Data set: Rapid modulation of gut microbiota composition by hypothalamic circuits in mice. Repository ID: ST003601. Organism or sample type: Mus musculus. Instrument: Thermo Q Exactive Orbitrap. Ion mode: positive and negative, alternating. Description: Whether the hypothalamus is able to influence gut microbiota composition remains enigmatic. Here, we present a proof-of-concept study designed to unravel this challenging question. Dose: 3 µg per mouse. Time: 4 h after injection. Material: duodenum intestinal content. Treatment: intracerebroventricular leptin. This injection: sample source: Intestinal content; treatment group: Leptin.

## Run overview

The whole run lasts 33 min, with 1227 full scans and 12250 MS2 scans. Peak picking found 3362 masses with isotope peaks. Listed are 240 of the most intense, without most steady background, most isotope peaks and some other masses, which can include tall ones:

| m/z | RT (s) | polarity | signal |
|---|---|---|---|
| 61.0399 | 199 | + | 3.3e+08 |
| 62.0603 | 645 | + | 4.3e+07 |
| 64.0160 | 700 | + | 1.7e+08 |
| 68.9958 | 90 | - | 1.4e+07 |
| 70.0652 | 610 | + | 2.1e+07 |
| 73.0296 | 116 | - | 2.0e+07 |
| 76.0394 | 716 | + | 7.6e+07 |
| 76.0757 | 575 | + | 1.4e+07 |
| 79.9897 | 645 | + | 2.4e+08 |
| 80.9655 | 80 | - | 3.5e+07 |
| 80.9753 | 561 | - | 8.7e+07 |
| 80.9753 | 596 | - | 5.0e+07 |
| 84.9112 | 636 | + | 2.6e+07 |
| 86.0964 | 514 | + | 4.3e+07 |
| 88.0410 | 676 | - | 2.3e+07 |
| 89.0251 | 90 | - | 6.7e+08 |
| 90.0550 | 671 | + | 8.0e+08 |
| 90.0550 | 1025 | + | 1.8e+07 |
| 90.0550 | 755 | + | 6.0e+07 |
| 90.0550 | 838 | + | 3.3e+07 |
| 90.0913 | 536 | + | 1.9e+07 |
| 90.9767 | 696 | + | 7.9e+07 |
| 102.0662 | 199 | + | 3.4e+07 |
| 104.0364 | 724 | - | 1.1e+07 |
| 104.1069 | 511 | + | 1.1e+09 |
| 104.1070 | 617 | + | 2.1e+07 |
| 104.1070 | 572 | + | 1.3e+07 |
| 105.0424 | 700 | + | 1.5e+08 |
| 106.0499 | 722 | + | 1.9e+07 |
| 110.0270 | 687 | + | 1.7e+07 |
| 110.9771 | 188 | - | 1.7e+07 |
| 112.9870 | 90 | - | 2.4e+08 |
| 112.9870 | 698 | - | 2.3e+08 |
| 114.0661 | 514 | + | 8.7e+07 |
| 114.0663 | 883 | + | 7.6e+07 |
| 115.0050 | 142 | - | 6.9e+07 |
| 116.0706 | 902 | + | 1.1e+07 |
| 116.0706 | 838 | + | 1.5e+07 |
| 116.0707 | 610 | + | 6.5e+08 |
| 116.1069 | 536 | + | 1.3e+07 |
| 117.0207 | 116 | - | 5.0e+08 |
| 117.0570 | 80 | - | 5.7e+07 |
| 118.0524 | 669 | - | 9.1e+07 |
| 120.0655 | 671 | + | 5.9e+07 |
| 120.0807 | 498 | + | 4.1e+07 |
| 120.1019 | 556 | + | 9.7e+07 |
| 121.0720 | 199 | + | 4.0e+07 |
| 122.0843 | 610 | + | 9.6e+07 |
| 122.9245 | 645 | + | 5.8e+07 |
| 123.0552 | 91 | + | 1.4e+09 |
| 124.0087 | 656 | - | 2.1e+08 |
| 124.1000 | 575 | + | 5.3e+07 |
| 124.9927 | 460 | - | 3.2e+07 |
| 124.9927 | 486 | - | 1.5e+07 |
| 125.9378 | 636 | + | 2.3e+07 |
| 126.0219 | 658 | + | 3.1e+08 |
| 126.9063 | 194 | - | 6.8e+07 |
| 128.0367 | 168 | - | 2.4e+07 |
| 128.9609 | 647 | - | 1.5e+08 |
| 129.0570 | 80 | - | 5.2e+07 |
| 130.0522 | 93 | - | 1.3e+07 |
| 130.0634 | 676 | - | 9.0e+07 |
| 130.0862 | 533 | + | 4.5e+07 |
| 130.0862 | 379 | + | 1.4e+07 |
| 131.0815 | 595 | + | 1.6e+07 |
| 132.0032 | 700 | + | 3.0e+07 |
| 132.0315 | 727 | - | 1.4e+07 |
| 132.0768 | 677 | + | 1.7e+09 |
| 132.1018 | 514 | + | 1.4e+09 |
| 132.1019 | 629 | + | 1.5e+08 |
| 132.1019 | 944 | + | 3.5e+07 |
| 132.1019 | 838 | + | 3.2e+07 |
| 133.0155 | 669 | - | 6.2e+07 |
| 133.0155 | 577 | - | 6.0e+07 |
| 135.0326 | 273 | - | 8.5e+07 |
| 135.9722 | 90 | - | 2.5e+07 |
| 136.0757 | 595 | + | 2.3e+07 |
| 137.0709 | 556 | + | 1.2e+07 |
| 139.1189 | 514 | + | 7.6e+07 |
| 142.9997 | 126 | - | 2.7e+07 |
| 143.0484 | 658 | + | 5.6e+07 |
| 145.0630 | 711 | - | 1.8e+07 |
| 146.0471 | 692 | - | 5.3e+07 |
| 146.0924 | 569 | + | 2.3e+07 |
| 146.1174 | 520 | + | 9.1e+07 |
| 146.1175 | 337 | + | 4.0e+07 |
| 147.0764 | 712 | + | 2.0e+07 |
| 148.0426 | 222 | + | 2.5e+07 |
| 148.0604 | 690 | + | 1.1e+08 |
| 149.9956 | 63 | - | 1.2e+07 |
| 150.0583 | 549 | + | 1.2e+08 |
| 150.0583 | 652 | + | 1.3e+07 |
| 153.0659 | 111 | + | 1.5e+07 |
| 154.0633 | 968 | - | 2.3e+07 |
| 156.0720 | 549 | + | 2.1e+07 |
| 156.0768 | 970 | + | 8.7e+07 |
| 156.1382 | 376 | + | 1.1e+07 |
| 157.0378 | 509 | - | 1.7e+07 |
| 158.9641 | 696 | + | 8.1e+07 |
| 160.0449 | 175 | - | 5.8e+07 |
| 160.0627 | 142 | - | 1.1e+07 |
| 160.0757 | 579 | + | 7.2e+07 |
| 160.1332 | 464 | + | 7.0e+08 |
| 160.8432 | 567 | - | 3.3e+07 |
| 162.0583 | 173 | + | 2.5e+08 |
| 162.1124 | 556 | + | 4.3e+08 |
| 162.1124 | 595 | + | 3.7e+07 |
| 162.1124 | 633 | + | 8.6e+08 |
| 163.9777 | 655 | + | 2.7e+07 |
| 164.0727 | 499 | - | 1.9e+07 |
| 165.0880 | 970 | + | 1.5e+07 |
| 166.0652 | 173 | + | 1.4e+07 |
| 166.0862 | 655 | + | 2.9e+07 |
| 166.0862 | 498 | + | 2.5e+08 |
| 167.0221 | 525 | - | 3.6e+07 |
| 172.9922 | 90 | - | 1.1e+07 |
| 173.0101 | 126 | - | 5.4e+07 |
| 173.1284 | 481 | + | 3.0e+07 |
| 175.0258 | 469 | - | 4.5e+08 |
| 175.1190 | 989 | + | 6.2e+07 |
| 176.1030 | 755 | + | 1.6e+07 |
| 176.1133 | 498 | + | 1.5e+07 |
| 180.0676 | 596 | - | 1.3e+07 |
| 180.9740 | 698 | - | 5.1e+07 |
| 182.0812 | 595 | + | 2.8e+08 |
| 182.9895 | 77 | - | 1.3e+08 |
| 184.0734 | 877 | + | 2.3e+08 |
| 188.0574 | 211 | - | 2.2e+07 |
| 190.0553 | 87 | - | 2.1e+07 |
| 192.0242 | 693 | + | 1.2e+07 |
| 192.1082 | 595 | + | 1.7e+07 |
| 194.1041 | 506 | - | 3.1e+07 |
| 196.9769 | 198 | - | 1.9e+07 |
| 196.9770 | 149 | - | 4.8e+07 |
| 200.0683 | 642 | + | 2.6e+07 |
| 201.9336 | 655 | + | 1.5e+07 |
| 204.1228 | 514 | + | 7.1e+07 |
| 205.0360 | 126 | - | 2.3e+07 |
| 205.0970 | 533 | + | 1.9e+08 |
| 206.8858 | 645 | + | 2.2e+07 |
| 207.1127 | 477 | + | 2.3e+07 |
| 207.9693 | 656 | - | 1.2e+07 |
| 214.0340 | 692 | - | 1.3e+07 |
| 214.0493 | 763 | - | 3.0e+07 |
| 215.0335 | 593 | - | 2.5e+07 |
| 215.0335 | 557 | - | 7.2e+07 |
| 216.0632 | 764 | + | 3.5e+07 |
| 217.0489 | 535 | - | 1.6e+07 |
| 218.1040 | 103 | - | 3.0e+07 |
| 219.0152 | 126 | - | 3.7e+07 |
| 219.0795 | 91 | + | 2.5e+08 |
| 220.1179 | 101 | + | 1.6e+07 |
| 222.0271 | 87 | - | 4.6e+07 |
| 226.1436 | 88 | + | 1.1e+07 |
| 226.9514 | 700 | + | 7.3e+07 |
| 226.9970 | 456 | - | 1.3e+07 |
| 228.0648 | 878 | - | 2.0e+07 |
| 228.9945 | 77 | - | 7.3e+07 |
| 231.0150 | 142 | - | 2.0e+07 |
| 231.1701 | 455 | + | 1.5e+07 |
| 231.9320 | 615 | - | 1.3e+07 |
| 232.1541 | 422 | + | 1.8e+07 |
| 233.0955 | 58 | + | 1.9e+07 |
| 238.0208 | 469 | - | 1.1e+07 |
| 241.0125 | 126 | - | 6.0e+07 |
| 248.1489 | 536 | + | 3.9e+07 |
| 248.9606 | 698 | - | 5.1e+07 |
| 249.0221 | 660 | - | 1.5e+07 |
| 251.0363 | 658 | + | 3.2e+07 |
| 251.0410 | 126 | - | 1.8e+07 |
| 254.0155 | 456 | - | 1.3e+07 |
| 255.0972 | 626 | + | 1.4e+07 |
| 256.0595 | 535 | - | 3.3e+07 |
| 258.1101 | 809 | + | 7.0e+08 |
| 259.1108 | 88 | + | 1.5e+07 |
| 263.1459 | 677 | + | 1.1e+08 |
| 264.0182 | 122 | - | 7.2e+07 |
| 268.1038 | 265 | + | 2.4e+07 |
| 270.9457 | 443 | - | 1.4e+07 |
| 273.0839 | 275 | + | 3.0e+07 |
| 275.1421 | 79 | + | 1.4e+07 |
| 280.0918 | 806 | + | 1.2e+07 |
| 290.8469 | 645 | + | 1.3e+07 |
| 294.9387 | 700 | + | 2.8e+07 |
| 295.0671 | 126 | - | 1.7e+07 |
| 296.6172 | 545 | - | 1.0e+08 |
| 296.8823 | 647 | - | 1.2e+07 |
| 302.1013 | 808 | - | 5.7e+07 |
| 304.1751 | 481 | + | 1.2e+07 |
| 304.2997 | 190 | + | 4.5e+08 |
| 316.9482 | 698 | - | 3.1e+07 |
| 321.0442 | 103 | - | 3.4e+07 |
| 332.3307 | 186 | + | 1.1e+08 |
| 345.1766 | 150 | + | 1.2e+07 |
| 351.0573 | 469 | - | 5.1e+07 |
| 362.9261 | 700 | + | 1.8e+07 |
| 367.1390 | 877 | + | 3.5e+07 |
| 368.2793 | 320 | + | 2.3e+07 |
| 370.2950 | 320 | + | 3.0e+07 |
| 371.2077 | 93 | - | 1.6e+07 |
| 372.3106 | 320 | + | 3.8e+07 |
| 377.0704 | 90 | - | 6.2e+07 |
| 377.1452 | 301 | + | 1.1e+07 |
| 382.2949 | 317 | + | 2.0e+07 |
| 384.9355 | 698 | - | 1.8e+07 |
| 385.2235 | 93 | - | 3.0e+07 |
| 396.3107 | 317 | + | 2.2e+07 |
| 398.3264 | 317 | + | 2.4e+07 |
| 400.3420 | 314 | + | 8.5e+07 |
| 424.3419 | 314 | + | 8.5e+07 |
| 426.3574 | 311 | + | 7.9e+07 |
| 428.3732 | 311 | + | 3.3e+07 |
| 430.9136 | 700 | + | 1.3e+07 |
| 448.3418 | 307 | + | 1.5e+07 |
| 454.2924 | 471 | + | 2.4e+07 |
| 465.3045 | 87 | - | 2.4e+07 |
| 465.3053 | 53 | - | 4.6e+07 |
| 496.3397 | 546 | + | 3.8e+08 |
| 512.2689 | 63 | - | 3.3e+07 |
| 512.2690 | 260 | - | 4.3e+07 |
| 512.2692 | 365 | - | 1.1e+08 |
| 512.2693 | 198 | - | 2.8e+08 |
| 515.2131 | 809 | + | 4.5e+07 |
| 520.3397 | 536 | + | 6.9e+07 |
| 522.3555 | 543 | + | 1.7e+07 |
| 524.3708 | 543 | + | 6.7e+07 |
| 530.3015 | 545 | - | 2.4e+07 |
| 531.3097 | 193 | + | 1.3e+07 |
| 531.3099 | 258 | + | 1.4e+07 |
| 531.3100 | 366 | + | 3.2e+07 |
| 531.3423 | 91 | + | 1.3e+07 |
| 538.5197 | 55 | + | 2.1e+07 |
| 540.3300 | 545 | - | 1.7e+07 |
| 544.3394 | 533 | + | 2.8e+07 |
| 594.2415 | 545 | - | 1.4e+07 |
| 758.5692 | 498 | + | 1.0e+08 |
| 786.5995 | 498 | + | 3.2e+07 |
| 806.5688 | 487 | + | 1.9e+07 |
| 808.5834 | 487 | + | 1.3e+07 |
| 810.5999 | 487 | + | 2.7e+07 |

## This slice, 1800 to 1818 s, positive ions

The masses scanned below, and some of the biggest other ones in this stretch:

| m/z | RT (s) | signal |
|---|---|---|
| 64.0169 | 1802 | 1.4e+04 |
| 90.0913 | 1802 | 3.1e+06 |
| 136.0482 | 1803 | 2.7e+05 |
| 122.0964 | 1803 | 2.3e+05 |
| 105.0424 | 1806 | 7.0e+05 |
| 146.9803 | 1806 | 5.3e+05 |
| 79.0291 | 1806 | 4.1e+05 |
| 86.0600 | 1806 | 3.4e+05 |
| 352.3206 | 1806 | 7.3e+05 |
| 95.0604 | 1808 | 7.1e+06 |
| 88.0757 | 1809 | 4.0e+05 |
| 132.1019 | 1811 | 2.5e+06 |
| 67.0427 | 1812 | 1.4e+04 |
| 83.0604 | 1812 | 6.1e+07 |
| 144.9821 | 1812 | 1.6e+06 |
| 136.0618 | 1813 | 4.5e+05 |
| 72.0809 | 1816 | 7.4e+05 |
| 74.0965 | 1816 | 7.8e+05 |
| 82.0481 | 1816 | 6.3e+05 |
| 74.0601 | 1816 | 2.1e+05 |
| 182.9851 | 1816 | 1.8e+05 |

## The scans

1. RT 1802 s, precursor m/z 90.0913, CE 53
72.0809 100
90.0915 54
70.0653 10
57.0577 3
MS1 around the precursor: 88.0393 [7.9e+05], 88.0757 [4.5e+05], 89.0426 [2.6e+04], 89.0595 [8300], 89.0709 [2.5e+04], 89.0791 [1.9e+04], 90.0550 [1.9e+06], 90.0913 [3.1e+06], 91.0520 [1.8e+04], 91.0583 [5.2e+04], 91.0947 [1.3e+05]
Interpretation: Neutral losses: H2O to 72.0809. [M+H]+ of C4H11NO, probably Dimethylethanolamine, CN(C)CCO. Class: Organonitrogen compounds.
Ranked candidates for C4H11NO [M+H]+:
Dimethylethanolamine, CN(C)CCO 77%
not listed 23%

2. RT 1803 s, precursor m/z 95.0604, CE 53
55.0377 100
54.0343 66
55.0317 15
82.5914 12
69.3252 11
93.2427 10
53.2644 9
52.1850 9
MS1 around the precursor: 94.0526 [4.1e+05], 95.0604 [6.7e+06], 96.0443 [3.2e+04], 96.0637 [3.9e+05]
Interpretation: Composition C5H7N2+; not identified further. May be an in-source fragment. Much of the strong signal is not assigned to this ion.

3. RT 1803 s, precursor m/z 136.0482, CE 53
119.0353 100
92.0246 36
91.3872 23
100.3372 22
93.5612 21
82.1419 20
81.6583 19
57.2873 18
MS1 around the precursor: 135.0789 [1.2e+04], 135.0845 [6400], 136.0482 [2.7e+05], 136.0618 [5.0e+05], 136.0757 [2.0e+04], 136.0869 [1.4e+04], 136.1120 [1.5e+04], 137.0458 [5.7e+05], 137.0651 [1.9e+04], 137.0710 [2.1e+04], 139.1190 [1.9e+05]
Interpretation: Composition C4H7N3NaO+; not identified further. Another ion of the same compound would help confirm this. The spectrum may be mixed.

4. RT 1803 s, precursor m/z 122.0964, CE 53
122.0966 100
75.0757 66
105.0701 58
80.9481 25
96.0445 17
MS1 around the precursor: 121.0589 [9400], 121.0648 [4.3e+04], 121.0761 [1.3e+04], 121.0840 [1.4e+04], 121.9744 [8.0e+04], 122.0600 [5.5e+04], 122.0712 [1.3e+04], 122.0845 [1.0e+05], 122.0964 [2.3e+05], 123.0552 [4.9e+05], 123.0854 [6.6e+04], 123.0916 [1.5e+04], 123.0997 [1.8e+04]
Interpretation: Neutral losses: NH3 to 105.0701. Composition C8H12N+; not identified further. The spectrum may be mixed.

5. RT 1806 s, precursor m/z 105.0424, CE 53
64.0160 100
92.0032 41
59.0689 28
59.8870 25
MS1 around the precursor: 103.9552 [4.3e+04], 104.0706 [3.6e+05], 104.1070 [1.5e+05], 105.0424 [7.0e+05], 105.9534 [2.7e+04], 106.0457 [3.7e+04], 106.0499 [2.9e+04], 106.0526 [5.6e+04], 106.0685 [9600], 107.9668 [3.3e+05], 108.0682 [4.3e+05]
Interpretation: Best ion formula, uncertain: C4H6N2Na+.

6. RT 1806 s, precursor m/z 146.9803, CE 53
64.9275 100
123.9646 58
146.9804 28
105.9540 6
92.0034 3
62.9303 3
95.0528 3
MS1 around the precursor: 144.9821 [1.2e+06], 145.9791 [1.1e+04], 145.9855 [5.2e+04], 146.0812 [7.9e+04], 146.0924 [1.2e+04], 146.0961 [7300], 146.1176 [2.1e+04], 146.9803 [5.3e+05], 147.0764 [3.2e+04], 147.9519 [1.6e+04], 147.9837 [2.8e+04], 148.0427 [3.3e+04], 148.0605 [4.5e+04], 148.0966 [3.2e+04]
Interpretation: Likely inorganic or metal-containing ion.

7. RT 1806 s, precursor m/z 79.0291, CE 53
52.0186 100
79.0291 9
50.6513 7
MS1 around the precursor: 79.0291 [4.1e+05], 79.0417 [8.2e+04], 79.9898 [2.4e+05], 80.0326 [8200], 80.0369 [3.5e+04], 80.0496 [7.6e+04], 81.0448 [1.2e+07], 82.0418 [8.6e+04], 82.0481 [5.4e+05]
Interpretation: Neutral losses: HCN to 52.0186. C4H3N2+; most likely C4H2N2 as [M+H]+. No structure assigned. This scan alone may not settle the call.

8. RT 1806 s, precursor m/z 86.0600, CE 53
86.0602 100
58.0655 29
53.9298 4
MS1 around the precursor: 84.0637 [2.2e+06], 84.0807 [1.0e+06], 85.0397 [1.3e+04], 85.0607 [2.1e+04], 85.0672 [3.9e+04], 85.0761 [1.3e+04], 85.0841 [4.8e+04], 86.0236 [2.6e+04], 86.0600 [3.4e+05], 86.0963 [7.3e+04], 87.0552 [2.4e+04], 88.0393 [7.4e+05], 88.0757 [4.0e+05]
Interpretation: Neutral losses: CO to 58.0655. Composition C4H8NO+; not identified further. This scan alone may not settle the call.
Ranked candidates for C4H7NO [M+H]+:
1,3-dimethylaziridin-2-one, CC1C(=O)N1C 11%
3-ethylaziridin-2-one, CCC1NC1=O 4%
not listed 85%

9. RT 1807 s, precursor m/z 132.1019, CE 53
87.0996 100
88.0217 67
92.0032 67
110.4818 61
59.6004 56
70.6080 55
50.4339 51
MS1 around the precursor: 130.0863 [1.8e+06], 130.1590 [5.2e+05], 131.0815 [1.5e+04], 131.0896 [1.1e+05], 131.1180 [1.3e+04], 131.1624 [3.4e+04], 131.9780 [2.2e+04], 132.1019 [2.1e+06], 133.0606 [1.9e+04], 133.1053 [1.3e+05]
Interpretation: Best ion formula, uncertain: C6H14NO2+. Much of the strong signal is not assigned to this ion.

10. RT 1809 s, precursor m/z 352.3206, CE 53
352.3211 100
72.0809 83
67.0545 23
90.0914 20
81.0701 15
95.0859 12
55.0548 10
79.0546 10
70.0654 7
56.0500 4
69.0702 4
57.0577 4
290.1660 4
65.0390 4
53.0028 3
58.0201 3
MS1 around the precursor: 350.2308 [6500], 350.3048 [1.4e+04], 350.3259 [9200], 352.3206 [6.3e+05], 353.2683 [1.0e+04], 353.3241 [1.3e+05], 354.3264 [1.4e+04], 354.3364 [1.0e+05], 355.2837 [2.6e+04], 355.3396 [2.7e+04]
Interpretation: Fragment formulas: 90.0914 C4H12NO+, 81.0701 C6H9+, 72.0809 C4H10N+, 67.0545 C5H7+. [M+H]+ of C22H41NO2; a weak lead is 2-(dimethylamino)ethyl (9Z,12Z)-octadeca-9,12-dienoate, CCCCCC=CCC=CCCCCCCCC(=O)OCCN(C)C or something close to it. Class: Fatty Acyls.

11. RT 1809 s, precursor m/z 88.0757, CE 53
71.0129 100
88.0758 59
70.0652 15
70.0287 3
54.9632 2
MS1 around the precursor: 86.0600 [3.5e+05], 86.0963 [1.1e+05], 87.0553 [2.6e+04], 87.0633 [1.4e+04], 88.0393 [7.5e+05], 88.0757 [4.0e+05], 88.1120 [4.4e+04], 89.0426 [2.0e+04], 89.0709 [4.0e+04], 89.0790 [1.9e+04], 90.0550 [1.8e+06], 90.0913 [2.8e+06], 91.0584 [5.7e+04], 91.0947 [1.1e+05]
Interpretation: Composition C4H10NO+; not identified further. This scan alone may not settle the call. Much of the strong signal is not assigned to this ion. The spectrum may be mixed.

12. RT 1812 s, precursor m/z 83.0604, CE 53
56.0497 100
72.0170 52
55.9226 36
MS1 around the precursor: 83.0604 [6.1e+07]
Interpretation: Neutral losses: HCN to 56.0497. C4H7N2+; most likely C4H6N2 as [M+H]+. No structure assigned.
Ranked candidates for C4H6N2 [M+H]+:
Fomepizole, Cc1cn[nH]c1 20%
1-Methylimidazole, Cn1ccnc1 7%
4-methylimidazole, Cc1cnc[nH]1 3%
not listed 70%

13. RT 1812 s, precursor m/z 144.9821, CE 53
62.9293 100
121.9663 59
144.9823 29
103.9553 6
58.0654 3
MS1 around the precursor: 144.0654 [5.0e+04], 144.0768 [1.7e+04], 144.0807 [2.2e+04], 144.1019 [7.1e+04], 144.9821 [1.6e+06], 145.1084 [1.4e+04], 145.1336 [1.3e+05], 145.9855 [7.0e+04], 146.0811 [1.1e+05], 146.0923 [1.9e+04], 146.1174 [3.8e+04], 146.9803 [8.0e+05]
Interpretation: Likely inorganic or metal-containing ion.

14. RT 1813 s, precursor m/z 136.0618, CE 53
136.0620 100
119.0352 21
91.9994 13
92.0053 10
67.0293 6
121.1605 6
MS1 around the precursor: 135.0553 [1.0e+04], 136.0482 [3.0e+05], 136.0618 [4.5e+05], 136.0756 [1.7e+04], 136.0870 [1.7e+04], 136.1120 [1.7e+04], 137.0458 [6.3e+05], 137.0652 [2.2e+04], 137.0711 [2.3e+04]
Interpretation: Neutral losses: NH3 to 119.0352. Assigned product ions: 119.0352 C5H3N4+, 67.0293 C3H3N2+. Composition C5H6N5+; not identified further.

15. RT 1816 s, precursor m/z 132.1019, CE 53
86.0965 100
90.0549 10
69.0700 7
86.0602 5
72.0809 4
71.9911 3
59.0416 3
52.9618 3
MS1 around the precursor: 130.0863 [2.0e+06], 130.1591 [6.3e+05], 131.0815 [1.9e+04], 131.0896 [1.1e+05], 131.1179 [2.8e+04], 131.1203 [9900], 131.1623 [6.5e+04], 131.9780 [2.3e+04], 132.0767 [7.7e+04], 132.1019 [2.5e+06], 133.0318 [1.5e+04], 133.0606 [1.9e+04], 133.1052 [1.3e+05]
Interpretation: Neutral losses: CH2O2 to 86.0965. [M+H]+ of C6H13NO2; a weak lead is Leucine, CC(C)CC(N)C(=O)O or something close to it. Class: Carboxylic acids and derivatives.

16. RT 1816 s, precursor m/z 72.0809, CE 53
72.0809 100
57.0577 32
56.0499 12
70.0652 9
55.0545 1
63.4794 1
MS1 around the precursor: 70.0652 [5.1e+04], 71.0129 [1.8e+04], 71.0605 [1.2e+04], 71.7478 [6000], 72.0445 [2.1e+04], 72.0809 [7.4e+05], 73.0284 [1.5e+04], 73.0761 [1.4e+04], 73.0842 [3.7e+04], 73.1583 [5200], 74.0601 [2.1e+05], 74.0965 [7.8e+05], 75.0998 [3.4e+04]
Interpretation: Assigned ions: 56.0499 C3H6N+, 55.0545 C4H7+. Composition C4H10N+; not identified further.

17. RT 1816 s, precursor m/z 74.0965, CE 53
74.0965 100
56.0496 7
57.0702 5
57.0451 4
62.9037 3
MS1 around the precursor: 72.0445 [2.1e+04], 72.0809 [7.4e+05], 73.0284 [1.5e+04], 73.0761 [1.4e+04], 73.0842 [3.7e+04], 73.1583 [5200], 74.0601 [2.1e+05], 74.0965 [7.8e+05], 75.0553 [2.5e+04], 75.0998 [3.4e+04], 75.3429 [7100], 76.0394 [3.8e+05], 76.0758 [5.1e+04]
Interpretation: Neutral losses: NH3 to 57.0702. Composition C4H12N+; not identified further.

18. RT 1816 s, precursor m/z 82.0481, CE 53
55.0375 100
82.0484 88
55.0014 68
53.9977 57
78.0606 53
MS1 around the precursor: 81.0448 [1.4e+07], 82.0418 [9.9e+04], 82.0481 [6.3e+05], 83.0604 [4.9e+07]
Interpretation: Neutral losses: HCN to 55.0375. Composition C4H5N2+; not identified further. What was isolated is the M+1 isotope of that ion.

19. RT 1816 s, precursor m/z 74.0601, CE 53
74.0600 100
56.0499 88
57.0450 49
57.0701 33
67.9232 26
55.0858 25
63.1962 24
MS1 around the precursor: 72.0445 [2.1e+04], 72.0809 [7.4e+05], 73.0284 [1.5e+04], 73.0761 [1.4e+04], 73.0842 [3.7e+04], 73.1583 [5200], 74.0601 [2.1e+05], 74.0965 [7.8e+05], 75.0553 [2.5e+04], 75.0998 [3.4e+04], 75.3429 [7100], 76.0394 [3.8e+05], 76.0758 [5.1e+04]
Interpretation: Neutral losses: H2O to 56.0499. C3H8NO+; most likely C3H7NO as [M+H]+. No structure assigned. The spectrum may be mixed.

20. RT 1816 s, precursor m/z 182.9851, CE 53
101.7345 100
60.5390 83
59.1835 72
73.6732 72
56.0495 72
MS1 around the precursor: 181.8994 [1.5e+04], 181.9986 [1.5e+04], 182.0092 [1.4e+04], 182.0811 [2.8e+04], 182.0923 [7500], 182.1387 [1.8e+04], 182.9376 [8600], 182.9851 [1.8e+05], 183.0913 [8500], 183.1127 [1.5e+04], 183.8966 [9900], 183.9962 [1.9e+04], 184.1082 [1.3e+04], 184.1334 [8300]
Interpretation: Likely inorganic or metal-containing ion. This scan alone may not settle the call.

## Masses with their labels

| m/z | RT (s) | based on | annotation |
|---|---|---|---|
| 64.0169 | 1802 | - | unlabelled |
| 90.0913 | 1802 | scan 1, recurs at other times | likely Dimethylethanolamine, C4H11NO [M+H]+ (perhaps background, or a peak's tail) |
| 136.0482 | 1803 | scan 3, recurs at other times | probably C4H7N3NaO+ (the spectrum may be mixed) (perhaps background, or a peak's tail) |
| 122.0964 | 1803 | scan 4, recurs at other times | probably C8H12N+ (the spectrum may be mixed) (perhaps background, or a peak's tail) |
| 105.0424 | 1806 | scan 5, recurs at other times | tentatively C4H6N2Na+ (perhaps background, or a peak's tail) |
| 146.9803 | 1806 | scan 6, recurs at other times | probably an inorganic or metal-containing ion (perhaps background, or a peak's tail) |
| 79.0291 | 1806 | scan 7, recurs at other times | probably C4H2N2 [M+H]+ (perhaps background, or a peak's tail) |
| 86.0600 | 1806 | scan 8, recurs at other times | probably C4H8NO+ (perhaps background, or a peak's tail) |
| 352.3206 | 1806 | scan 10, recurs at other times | tentatively 2-(dimethylamino)ethyl (9Z,12Z)-octadeca-9,12-dienoate or an isomer, C22H41NO2 [M+H]+ (perhaps background, or a peak's tail) |
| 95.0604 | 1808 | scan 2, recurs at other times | probably C5H7N2+ (the spectrum may be mixed) (perhaps background, or a peak's tail) |
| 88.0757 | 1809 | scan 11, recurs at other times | probably C4H10NO+ (the spectrum may be mixed) (perhaps background, or a peak's tail) |
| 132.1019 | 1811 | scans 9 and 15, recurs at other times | tentatively Leucine or an isomer, C6H13NO2 [M+H]+ (perhaps background, or a peak's tail) |
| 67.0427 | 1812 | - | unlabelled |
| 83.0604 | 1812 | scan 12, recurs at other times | probably C4H6N2 [M+H]+ (perhaps background, or a peak's tail) |
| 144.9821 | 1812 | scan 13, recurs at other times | probably an inorganic or metal-containing ion (perhaps background, or a peak's tail) |
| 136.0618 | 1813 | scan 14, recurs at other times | probably C5H6N5+ (perhaps background, or a peak's tail) |
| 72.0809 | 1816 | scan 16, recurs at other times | C4H10N+ (perhaps background, or a peak's tail) |
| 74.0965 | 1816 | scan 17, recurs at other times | probably C4H12N+ (perhaps background, or a peak's tail) |
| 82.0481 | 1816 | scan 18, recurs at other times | perhaps an isotope peak of C4H5N2+ (perhaps background, or a peak's tail) |
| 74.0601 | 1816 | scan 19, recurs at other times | probably C3H7NO [M+H]+ (the spectrum may be mixed) (perhaps background, or a peak's tail) |
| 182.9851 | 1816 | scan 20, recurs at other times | probably an inorganic or metal-containing ion (perhaps background, or a peak's tail) |